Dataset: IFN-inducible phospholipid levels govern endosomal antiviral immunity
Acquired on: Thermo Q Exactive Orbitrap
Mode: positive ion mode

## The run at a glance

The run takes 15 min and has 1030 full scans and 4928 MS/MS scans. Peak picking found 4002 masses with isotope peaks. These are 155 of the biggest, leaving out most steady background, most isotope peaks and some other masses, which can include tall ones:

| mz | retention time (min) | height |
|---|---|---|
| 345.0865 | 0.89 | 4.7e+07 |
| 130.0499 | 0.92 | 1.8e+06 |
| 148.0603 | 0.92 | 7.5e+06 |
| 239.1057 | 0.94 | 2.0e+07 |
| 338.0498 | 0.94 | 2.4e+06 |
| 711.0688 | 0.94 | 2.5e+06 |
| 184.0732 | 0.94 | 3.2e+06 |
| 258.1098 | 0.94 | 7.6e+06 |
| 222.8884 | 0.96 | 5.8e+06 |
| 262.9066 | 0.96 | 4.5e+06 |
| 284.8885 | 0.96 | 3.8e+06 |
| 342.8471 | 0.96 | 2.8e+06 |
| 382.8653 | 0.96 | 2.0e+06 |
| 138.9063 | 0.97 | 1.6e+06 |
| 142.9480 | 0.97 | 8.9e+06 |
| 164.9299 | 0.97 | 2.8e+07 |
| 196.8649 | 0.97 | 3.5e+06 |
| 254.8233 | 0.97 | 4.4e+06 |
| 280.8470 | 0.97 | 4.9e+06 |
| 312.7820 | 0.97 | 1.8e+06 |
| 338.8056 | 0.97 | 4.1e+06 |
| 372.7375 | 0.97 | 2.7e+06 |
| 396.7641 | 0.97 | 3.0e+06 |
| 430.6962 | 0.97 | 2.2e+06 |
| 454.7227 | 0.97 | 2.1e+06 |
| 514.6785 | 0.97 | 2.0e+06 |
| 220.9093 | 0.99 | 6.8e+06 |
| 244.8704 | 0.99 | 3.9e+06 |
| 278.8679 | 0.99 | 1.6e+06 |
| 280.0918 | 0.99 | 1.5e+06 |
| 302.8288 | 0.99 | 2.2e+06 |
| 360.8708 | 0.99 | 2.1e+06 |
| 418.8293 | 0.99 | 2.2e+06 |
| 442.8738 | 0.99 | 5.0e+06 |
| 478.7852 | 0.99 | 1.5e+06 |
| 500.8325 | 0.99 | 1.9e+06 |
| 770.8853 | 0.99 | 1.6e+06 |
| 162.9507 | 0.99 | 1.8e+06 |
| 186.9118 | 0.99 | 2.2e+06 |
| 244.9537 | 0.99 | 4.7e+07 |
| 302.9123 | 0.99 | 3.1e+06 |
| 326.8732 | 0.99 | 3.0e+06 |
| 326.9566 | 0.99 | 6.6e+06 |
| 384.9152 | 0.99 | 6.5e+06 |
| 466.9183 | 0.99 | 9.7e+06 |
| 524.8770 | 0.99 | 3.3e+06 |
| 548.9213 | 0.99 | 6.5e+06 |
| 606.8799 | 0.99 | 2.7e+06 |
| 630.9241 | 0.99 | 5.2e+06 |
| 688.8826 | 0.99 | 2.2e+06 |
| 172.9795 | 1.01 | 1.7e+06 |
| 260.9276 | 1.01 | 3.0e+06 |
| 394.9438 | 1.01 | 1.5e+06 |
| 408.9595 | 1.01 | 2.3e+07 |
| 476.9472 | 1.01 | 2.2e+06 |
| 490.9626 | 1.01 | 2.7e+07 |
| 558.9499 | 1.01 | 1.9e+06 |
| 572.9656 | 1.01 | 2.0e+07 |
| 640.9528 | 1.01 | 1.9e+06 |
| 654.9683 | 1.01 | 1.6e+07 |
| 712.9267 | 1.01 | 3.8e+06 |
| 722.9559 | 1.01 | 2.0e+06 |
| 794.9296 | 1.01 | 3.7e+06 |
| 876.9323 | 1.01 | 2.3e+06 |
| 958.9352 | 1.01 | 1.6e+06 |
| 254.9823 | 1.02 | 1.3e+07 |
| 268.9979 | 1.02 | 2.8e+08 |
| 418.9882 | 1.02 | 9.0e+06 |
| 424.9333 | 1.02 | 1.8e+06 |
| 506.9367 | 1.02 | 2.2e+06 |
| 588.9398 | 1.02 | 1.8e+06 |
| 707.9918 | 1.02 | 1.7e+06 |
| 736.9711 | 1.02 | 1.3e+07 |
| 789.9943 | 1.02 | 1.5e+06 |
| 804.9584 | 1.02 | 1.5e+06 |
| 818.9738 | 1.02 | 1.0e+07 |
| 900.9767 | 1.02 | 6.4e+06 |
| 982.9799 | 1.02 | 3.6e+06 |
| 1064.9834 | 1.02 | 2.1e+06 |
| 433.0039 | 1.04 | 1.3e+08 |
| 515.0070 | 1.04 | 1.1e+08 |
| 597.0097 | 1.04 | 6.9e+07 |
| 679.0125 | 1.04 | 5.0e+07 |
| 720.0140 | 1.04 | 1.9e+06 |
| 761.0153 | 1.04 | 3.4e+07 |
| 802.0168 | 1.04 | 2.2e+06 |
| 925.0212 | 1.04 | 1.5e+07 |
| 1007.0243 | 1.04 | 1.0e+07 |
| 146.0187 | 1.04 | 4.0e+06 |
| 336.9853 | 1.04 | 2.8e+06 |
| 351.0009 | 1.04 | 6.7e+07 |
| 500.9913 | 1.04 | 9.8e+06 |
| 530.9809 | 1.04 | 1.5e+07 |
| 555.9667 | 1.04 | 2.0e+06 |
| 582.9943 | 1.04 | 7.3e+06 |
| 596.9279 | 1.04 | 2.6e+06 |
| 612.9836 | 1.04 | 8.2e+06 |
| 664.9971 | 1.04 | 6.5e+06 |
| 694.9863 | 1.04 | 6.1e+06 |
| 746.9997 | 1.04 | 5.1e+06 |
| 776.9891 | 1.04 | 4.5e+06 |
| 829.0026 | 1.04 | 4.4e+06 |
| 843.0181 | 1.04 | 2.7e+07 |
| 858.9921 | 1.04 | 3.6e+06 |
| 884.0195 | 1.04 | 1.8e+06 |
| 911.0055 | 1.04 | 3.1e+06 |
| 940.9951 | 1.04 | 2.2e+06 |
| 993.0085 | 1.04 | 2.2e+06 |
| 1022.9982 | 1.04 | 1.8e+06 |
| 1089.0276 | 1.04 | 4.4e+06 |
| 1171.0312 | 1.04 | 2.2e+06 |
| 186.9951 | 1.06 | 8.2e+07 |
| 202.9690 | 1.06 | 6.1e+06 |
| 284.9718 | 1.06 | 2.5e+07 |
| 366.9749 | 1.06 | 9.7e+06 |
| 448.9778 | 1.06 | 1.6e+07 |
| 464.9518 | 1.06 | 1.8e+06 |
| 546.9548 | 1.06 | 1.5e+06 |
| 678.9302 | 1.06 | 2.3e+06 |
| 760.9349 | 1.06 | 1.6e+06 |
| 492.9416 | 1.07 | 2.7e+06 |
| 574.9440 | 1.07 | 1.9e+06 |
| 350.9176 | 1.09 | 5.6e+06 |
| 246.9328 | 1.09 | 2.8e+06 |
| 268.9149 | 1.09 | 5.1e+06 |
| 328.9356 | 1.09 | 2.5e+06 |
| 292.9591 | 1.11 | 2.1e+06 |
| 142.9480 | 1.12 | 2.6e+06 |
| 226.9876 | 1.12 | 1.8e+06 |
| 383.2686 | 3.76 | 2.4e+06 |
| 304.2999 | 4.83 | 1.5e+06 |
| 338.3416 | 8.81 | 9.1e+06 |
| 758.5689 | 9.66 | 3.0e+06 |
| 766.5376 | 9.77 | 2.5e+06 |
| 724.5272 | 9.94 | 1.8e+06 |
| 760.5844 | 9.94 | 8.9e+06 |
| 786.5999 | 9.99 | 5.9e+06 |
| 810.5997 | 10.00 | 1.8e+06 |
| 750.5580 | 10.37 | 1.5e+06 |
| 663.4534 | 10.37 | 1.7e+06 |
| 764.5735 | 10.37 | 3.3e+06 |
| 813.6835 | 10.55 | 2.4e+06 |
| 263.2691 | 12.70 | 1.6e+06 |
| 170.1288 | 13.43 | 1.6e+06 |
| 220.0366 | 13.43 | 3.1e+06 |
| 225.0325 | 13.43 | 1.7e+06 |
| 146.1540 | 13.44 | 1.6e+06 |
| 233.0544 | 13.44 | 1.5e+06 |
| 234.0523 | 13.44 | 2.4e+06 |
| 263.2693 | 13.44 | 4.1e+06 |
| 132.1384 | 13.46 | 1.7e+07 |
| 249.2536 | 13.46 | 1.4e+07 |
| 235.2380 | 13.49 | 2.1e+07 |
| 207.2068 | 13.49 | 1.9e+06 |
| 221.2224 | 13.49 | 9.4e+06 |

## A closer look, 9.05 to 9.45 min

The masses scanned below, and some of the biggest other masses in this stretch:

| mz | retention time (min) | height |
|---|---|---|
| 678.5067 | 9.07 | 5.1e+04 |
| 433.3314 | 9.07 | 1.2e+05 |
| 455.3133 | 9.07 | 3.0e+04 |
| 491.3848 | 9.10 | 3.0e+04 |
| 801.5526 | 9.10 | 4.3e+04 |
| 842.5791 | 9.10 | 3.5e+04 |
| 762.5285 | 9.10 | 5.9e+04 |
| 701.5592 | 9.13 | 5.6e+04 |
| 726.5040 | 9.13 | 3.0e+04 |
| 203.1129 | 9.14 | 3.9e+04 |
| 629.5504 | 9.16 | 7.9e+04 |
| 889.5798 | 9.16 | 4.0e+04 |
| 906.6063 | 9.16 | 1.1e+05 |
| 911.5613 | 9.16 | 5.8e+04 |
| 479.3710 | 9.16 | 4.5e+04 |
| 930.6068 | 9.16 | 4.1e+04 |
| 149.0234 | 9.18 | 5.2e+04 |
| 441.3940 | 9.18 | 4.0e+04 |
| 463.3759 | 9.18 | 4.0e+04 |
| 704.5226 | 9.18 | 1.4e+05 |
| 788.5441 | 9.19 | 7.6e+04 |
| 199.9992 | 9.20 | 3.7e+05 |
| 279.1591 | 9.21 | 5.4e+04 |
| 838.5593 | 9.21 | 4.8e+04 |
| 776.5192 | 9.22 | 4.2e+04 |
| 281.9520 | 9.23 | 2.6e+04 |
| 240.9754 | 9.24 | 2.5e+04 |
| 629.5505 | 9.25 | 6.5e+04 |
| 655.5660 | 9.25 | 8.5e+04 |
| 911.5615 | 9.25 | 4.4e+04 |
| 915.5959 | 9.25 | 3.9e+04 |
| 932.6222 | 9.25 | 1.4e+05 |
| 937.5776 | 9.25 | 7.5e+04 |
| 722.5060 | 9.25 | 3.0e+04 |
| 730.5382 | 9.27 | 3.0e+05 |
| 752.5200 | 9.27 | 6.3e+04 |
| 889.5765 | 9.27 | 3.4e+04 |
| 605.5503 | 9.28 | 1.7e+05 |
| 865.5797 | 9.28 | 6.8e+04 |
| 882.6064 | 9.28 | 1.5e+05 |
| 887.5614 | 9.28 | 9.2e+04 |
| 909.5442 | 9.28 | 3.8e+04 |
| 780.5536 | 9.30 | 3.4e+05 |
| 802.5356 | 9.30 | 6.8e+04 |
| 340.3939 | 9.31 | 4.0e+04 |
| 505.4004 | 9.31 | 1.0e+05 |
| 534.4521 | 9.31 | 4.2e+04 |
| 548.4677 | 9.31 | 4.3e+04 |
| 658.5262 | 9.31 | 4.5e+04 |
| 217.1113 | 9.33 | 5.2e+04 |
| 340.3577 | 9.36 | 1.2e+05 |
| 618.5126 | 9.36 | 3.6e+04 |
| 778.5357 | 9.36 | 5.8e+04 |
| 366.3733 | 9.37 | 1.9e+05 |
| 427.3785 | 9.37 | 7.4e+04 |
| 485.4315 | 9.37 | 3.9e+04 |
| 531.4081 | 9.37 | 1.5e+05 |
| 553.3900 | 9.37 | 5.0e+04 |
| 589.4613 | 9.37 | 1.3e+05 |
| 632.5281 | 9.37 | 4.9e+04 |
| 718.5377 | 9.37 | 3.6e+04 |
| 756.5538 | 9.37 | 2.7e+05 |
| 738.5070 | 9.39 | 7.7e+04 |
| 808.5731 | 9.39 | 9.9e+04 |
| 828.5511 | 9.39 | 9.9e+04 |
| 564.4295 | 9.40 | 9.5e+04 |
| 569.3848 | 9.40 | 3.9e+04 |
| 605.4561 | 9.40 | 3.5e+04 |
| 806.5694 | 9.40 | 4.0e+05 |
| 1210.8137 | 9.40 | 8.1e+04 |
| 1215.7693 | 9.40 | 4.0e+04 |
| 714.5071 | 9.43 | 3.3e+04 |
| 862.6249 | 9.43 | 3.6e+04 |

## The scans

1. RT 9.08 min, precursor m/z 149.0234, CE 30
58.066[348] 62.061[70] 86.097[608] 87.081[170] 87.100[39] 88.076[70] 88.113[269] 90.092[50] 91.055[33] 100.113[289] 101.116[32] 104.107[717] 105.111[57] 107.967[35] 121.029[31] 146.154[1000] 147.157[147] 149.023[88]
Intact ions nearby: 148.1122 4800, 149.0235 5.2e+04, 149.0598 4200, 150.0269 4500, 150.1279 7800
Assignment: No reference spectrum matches. No formula scored well.

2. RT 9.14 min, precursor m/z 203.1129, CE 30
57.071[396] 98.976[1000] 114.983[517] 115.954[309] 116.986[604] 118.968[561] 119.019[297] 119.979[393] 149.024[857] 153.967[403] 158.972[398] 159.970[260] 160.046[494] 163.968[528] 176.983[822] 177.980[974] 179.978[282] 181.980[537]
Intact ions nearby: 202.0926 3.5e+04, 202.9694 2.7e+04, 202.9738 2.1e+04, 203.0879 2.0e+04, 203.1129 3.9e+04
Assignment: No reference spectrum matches. No formula scored well. The spectrum may be mixed.

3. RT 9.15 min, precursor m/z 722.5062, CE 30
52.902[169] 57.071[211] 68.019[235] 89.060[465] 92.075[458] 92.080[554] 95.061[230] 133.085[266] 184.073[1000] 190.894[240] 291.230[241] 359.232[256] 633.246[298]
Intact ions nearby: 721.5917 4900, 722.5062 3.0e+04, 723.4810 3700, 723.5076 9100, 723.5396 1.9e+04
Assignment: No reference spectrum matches. No formula scored well. By mass alone: 95.061 C5H7N2+, 89.060 C4H9O2+. Often a marker: 89.060 (polyethylene glycol unit); isomers are possible.

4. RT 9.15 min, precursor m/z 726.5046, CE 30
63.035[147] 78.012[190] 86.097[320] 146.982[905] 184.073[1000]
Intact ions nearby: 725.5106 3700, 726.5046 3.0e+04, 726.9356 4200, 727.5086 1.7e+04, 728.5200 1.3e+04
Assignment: Tentative composition C38H74NNaO8P+. A better scan would help confirm this. Estimated probability 0.75.

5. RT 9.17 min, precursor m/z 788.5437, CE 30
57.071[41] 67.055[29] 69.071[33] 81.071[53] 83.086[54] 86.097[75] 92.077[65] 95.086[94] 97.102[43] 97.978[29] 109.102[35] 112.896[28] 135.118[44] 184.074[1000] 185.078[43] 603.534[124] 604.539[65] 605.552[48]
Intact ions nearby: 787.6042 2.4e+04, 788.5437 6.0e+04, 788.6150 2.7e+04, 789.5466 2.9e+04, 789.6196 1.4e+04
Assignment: Fragment formulas: 605.552 C39H73O4+, 184.074 C5H15NO4P+, 95.086 C7H11+, 86.097 C5H12N+, 83.086 C6H11+, 81.071 C6H9+. Likely the lipid PS 36:2 (C42H78NO10P, [M+H]+). Estimated probability 0.81.

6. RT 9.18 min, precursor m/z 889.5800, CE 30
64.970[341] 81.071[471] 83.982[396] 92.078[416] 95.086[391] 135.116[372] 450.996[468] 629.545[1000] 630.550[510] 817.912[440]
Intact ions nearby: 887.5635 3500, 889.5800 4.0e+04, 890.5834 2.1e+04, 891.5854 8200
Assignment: C47H86O13P+; most likely C47H85O13P as [M+H]+. No structure assigned.

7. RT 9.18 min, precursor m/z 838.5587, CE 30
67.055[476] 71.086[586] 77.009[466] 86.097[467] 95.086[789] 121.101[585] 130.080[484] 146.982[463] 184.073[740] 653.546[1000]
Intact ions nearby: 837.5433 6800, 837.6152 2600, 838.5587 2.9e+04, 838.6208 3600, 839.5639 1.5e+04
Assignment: Peaks explained: 184.073 C5H15NO4P+, 121.101 C9H13+, 95.086 C7H11+, 71.086 C5H11+. C46H81NO10P+; most likely C46H80NO10P as [M+H]+. No structure assigned. Estimated probability 0.87.

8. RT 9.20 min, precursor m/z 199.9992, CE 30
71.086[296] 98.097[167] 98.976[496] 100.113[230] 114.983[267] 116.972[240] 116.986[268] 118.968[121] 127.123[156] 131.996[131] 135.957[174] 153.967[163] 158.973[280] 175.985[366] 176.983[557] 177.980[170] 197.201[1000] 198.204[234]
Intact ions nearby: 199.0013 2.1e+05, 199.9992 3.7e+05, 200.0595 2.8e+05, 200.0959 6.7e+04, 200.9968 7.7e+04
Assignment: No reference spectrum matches. No formula scored well. The spectrum may be mixed.

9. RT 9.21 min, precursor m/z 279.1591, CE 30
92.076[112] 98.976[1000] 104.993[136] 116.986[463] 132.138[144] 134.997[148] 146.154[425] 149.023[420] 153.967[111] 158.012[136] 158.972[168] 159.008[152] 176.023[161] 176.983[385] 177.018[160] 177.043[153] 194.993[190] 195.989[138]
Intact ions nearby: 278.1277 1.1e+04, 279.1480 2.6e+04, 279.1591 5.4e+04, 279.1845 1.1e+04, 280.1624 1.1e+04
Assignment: Composition C16H23O4+; not identified further. Much of the strong signal is not assigned to this ion. The spectrum may be mixed.

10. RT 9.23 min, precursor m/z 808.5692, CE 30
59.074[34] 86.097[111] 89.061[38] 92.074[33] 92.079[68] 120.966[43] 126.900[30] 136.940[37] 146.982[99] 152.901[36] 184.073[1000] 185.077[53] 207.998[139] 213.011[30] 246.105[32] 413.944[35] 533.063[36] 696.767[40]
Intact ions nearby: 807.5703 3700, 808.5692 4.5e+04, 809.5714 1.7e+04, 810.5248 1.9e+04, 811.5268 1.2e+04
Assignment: Assigned ions: 184.073 C5H15NO4P+, 86.097 C5H12N+. C42H83NO11P+; most likely C42H82NO11P as [M+H]+. No structure assigned. Estimated probability 0.82.

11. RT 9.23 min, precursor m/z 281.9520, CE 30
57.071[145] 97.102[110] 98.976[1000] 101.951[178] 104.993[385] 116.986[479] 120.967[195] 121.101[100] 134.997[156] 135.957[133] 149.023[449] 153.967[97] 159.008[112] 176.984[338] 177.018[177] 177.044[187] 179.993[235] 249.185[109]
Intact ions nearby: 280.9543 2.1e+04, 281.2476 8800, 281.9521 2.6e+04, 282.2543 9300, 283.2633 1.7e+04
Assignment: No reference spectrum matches. No formula scored well. The spectrum may be mixed.

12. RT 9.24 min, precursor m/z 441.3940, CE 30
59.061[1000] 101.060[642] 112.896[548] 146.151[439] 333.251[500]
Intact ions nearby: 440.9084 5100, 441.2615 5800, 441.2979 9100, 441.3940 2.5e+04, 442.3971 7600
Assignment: Tentative composition C27H53O4+. A better scan would help confirm this. Much of the strong signal is not assigned to this ion. The spectrum may be mixed.

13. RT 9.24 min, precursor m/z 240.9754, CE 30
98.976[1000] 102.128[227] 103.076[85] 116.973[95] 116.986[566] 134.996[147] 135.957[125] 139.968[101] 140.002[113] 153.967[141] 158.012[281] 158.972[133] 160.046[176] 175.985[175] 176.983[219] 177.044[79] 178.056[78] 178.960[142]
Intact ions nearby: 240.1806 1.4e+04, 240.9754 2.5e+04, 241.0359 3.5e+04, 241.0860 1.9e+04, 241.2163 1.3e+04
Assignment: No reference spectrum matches. No formula scored well. The spectrum may be mixed.

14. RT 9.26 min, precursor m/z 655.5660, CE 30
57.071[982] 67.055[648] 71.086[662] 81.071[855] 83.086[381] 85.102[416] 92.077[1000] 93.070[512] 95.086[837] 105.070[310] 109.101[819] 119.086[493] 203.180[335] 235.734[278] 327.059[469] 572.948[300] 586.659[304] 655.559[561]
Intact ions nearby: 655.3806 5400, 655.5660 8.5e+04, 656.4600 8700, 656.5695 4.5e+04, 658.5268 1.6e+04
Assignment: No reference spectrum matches. No formula scored well. By mass alone: 109.101 C8H13+, 95.086 C7H11+, 81.071 C6H9+, 71.086 C5H11+, 67.055 C5H7+.

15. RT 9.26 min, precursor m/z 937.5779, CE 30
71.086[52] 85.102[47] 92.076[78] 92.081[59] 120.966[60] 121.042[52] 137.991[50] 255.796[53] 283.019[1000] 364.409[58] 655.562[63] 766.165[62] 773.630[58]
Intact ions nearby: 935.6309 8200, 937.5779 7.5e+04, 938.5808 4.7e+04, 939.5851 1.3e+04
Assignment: Tentative composition C49H87NaO13P+.

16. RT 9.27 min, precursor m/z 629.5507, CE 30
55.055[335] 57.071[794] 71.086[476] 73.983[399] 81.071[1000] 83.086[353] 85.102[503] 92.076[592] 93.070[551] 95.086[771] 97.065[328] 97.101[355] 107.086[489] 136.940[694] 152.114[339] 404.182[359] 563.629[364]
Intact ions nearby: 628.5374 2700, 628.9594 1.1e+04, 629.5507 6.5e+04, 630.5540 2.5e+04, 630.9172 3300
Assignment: Tentative composition C41H73O4+.

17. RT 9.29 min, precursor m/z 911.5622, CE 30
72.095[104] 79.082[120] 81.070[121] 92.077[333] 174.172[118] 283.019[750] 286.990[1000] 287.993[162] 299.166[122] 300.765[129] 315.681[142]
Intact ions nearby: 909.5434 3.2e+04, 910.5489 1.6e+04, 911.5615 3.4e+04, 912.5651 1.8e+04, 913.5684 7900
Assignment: Tentative composition C47H85NaO13P+. Estimated probability 0.57.

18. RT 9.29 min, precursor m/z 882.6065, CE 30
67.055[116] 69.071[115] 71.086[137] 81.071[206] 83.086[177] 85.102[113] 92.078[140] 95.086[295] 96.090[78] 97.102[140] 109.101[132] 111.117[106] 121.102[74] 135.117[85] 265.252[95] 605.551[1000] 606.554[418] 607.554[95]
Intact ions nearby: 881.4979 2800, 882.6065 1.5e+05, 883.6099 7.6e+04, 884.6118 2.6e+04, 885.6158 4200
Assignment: Assigned ions: 605.551 C39H73O4+, 95.086 C7H11+, 83.086 C6H11+, 81.071 C6H9+. phosphatidylinositol; PI 36:1; C45H85O13P; [M+NH4]+. Only the total of carbons and double bonds is known.

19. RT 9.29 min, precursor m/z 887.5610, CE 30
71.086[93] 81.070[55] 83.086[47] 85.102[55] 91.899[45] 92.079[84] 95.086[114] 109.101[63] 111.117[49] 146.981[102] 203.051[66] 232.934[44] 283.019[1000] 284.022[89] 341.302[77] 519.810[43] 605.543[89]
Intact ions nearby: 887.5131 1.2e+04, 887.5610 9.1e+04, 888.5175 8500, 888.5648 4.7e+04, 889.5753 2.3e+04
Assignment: Elutes with scan 18, and together they fit one molecule, C45H85O13P, as [M+NH4]+ there and [M+Na]+ here. That would make the ion C45H85NaO13P+.

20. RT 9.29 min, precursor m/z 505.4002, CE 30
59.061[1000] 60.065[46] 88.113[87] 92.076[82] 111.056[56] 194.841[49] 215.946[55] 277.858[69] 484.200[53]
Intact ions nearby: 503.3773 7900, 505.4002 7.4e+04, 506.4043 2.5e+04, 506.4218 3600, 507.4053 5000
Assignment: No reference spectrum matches. Formula candidates: C30H53N2O4+, score 0.57. If right, neutral C30H52N2O4, [M+H]+. If C30H53N2O4+: assigned product ions: 88.113 C5H14N+, 59.061 C2H7N2+.

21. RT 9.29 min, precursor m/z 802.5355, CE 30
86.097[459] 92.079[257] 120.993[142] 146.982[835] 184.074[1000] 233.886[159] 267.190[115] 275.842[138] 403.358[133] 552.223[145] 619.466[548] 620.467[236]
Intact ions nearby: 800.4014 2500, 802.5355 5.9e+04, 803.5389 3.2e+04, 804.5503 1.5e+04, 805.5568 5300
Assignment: Tentative composition C44H78NNaO8P+. Estimated probability 0.74. Class: Glycerophospholipids.

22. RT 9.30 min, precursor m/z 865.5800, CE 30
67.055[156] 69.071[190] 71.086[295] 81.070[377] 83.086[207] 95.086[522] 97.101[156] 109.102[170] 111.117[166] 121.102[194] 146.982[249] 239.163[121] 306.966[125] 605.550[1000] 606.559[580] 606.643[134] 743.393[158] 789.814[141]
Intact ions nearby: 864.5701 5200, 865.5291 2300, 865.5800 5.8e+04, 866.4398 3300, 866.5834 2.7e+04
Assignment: Elutes with scan 18, and the two masses fit one molecule, C45H85O13P, as [M+NH4]+ there and [M+H]+ here. So this ion is probably C45H86O13P+.

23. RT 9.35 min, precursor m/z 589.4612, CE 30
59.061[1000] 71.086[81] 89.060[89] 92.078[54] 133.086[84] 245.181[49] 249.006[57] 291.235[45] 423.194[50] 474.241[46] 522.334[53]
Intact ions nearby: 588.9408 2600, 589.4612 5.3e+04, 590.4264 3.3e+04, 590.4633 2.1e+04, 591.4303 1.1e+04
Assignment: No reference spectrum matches. No formula scored well. By mass alone: 89.060 C4H9O2+, 71.086 C5H11+.

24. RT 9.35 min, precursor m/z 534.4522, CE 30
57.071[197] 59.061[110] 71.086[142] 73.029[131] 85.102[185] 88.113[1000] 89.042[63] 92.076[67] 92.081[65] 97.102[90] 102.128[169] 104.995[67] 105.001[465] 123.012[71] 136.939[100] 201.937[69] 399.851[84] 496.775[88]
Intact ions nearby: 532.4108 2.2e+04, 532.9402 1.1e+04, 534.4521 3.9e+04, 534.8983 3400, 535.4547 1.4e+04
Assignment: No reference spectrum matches. No formula scored well. By mass alone: 102.128 C6H16N+, 88.113 C5H14N+, 85.102 C6H13+, 73.029 C3H5O2+, 71.086 C5H11+.

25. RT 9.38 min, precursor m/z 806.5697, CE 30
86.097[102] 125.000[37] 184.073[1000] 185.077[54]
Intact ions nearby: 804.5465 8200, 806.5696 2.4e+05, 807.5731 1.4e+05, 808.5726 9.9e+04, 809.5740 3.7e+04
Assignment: Level 3: PC 38:6 | C46H80NO8P | [M+H]+. Only the total of carbons and double bonds is known.

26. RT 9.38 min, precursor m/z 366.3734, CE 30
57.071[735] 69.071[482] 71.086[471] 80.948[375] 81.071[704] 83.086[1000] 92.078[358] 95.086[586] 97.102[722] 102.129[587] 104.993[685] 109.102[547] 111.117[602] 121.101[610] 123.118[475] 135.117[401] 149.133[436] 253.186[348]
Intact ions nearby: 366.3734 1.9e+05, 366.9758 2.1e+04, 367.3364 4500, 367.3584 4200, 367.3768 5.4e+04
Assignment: Tentative composition C24H48NO+. Estimated probability 0.73.

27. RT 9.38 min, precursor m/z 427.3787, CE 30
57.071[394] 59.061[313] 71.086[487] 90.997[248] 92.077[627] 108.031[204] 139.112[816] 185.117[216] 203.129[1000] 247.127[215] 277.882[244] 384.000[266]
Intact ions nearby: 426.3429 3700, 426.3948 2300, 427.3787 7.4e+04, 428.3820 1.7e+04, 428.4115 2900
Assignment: C26H51O4+; most likely C26H50O4 as [M+H]+. No structure assigned. Estimated probability 0.78.

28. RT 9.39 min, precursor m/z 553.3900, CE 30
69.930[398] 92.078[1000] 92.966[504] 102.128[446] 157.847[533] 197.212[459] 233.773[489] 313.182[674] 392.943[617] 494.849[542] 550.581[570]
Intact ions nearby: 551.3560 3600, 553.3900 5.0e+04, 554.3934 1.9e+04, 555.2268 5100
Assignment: Composition C30H58NaO5S+; not identified further. This ion alone may not settle the call. Much of the strong signal is not assigned to this ion.

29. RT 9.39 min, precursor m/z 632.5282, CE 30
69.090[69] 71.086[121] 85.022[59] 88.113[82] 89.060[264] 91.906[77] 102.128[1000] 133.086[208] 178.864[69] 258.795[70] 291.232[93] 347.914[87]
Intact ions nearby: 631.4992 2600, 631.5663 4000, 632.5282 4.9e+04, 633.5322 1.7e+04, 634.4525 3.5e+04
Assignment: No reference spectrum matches. No formula scored well. By mass alone: 102.128 C6H16N+, 89.060 C4H9O2+, 88.113 C5H14N+, 71.086 C5H11+. Often a marker: 89.060 (polyethylene glycol unit); isomers are possible.

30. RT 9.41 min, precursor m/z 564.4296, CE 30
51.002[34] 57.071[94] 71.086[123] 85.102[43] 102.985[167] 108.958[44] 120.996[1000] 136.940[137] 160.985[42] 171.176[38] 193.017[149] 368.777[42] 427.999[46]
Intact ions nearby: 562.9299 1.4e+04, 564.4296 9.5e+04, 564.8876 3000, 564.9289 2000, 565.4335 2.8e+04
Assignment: Assigned ions: 193.017 C6H9O5S+, 120.996 C3H5O3S+, 102.985 C3H3O2S+. C30H62NO6S+; most likely C30H58O6S as [M+NH4]+. No structure assigned. Estimated probability 0.70.
Candidates for C30H58O6S [M+NH4]+, with the chance of each:
Propanoic acid, 3,3'-sulfonylbis-, didodecyl ester, CCCCCCCCCCCCOC(=O)CCS(=O)(=O)CCC(=O)OCCCCCCCCCCCC (11%)
CCCCCCCCCCC(C)OC(=O)CCS(=O)(=O)CCC(=O)OC(C)CCCCCCCCCC (in silico) (9%)
not listed (80%)

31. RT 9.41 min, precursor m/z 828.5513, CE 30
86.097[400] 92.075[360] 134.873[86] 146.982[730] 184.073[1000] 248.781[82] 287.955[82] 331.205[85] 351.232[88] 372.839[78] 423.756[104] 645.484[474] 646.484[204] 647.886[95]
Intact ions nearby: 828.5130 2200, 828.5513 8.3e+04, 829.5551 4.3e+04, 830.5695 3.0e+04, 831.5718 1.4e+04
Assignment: Appears at about the same time as scan 25, and the two masses fit one molecule, C46H80NO8P, as [M+H]+ there and [M+Na]+ here. The ion is then C46H80NNaO8P+.

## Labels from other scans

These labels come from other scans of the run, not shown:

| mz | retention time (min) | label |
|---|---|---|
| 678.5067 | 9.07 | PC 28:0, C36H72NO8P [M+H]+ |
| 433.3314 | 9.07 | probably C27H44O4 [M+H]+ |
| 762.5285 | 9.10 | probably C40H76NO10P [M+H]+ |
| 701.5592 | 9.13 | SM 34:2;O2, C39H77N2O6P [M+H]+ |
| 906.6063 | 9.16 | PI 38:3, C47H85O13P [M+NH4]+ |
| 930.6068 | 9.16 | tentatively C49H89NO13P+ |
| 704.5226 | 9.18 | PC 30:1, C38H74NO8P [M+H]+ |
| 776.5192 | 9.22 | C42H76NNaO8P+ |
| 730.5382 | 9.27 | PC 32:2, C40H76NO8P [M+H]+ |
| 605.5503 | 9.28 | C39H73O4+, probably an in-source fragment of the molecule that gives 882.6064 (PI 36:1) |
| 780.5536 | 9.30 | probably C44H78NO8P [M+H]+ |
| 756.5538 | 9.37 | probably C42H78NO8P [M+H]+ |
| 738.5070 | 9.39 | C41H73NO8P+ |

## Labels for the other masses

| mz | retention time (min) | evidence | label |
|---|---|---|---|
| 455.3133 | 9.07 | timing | probably [M+Na]+ of the molecule that gives 433.3314 (C27H44O4) |
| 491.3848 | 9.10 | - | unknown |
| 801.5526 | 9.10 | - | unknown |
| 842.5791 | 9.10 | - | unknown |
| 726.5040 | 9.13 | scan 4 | tentatively C38H74NNaO8P+ |
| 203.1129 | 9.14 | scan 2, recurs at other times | unknown (perhaps background, or a peak's tail) |
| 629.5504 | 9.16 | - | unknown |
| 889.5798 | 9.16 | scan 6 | probably C47H85O13P [M+H]+ |
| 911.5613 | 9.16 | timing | probably [M+Na]+ of the molecule that gives 906.6063 (PI 38:3) |
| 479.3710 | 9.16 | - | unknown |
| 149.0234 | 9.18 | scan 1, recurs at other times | unknown (perhaps background, or a peak's tail) |
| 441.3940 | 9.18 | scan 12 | tentatively C27H53O4+ (the spectrum may be mixed) |
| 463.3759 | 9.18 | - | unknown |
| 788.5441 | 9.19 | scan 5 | likely PS 36:2, C42H78NO10P [M+H]+ |
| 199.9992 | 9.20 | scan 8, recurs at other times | unknown (perhaps background, or a peak's tail) |
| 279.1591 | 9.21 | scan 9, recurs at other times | probably C16H23O4+ (the spectrum may be mixed) (perhaps background, or a peak's tail) |
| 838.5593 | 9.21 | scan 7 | probably C46H80NO10P [M+H]+ |
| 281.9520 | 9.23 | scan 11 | unknown |
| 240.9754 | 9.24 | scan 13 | unknown |
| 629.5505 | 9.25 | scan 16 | tentatively C41H73O4+ |
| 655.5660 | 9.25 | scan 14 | unknown |
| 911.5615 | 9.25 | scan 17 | tentatively C47H85NaO13P+ |
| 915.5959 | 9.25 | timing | probably [M+H]+ of the molecule that gives 937.5776 (tentatively C49H87O13P) |
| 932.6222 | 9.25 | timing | probably [M+NH4]+ of the molecule that gives 937.5776 (tentatively C49H87O13P) |
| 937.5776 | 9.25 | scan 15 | tentatively C49H87NaO13P+, which with 915.5959 and 932.6222 fits [M+Na]+ of C49H87O13P |
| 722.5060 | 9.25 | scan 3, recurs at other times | unknown (perhaps background, or a peak's tail) |
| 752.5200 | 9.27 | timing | probably [M+Na]+ of the molecule that gives 730.5382 (PC 32:2) |
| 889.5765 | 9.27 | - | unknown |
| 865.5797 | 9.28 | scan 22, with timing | probably [M+H]+ of the molecule that gives 882.6064 (PI 36:1) |
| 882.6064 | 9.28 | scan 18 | PI 36:1, C45H85O13P [M+NH4]+ |
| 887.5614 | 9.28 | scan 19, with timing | probably [M+Na]+ of the molecule that gives 882.6064 (PI 36:1) |
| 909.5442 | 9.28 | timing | probably [M+2Na-H]+ of the molecule that gives 882.6064 (PI 36:1) |
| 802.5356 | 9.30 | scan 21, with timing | probably [M+Na]+ of the molecule that gives 780.5536 (C44H78NO8P) |
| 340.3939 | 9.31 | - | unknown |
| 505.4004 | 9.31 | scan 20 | unknown |
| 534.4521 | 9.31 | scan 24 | unknown |
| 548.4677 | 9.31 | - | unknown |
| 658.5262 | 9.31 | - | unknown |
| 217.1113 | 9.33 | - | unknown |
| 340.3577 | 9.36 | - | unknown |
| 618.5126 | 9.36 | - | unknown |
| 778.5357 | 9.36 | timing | probably [M+Na]+ of the molecule that gives 756.5538 (C42H78NO8P) |
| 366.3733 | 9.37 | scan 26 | tentatively C24H48NO+ |
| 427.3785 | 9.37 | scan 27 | probably C26H50O4 [M+H]+ |
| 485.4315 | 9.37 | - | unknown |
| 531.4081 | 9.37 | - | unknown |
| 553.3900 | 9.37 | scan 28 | probably C30H58NaO5S+ (the spectrum may be mixed) |
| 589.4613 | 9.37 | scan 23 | unknown |
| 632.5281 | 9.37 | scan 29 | unknown |
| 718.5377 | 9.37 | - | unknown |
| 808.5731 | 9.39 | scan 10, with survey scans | probably an isotope peak of 806.5694, and not the ion that its scan alone suggests |
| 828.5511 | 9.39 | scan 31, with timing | probably [M+Na]+ of the molecule that gives 806.5694 (PC 38:6) |
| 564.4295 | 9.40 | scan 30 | probably C30H58O6S [M+NH4]+ |
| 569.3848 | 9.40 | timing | probably [M+Na]+ of the molecule that gives 564.4295 (C30H58O6S) |
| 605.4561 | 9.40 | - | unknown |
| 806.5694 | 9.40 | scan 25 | PC 38:6, C46H80NO8P [M+H]+ |
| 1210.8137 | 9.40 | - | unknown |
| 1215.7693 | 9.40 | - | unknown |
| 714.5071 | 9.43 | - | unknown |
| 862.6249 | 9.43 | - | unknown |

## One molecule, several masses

- At 9.07 min, 2 masses probably come from one molecule, C27H44O4: 433.3314 [M+H]+ and 455.3133 [M+Na]+.
- At 9.16 min, 2 masses probably come from one molecule, PI 38:3 (C47H85O13P): 906.6063 [M+NH4]+ and 911.5613 [M+Na]+.
- At 9.25 min, 3 masses probably come from one molecule, C49H87O13P: 937.5776 [M+Na]+, 915.5959 [M+H]+ and 932.6222 [M+NH4]+.
- At 9.27 min, 2 masses probably come from one molecule, PC 32:2 (C40H76NO8P): 730.5382 [M+H]+ and 752.5200 [M+Na]+.
- At 9.28 min, 5 masses probably come from one molecule, PI 36:1 (C45H85O13P): 882.6064 [M+NH4]+, 865.5797 [M+H]+, 887.5614 [M+Na]+, 909.5442 [M+2Na-H]+ and 605.5503 fragment.
- At 9.30 min, 2 masses probably come from one molecule, C44H78NO8P: 780.5536 [M+H]+ and 802.5356 [M+Na]+.
- At 9.37 min, 2 masses probably come from one molecule, C42H78NO8P: 756.5538 [M+H]+ and 778.5357 [M+Na]+.
- At 9.40 min, 2 masses probably come from one molecule, PC 38:6 (C46H80NO8P): 806.5694 [M+H]+ and 828.5511 [M+Na]+.
- At 9.40 min, 2 masses probably come from one molecule, C30H58O6S: 564.4295 [M+NH4]+ and 569.3848 [M+Na]+.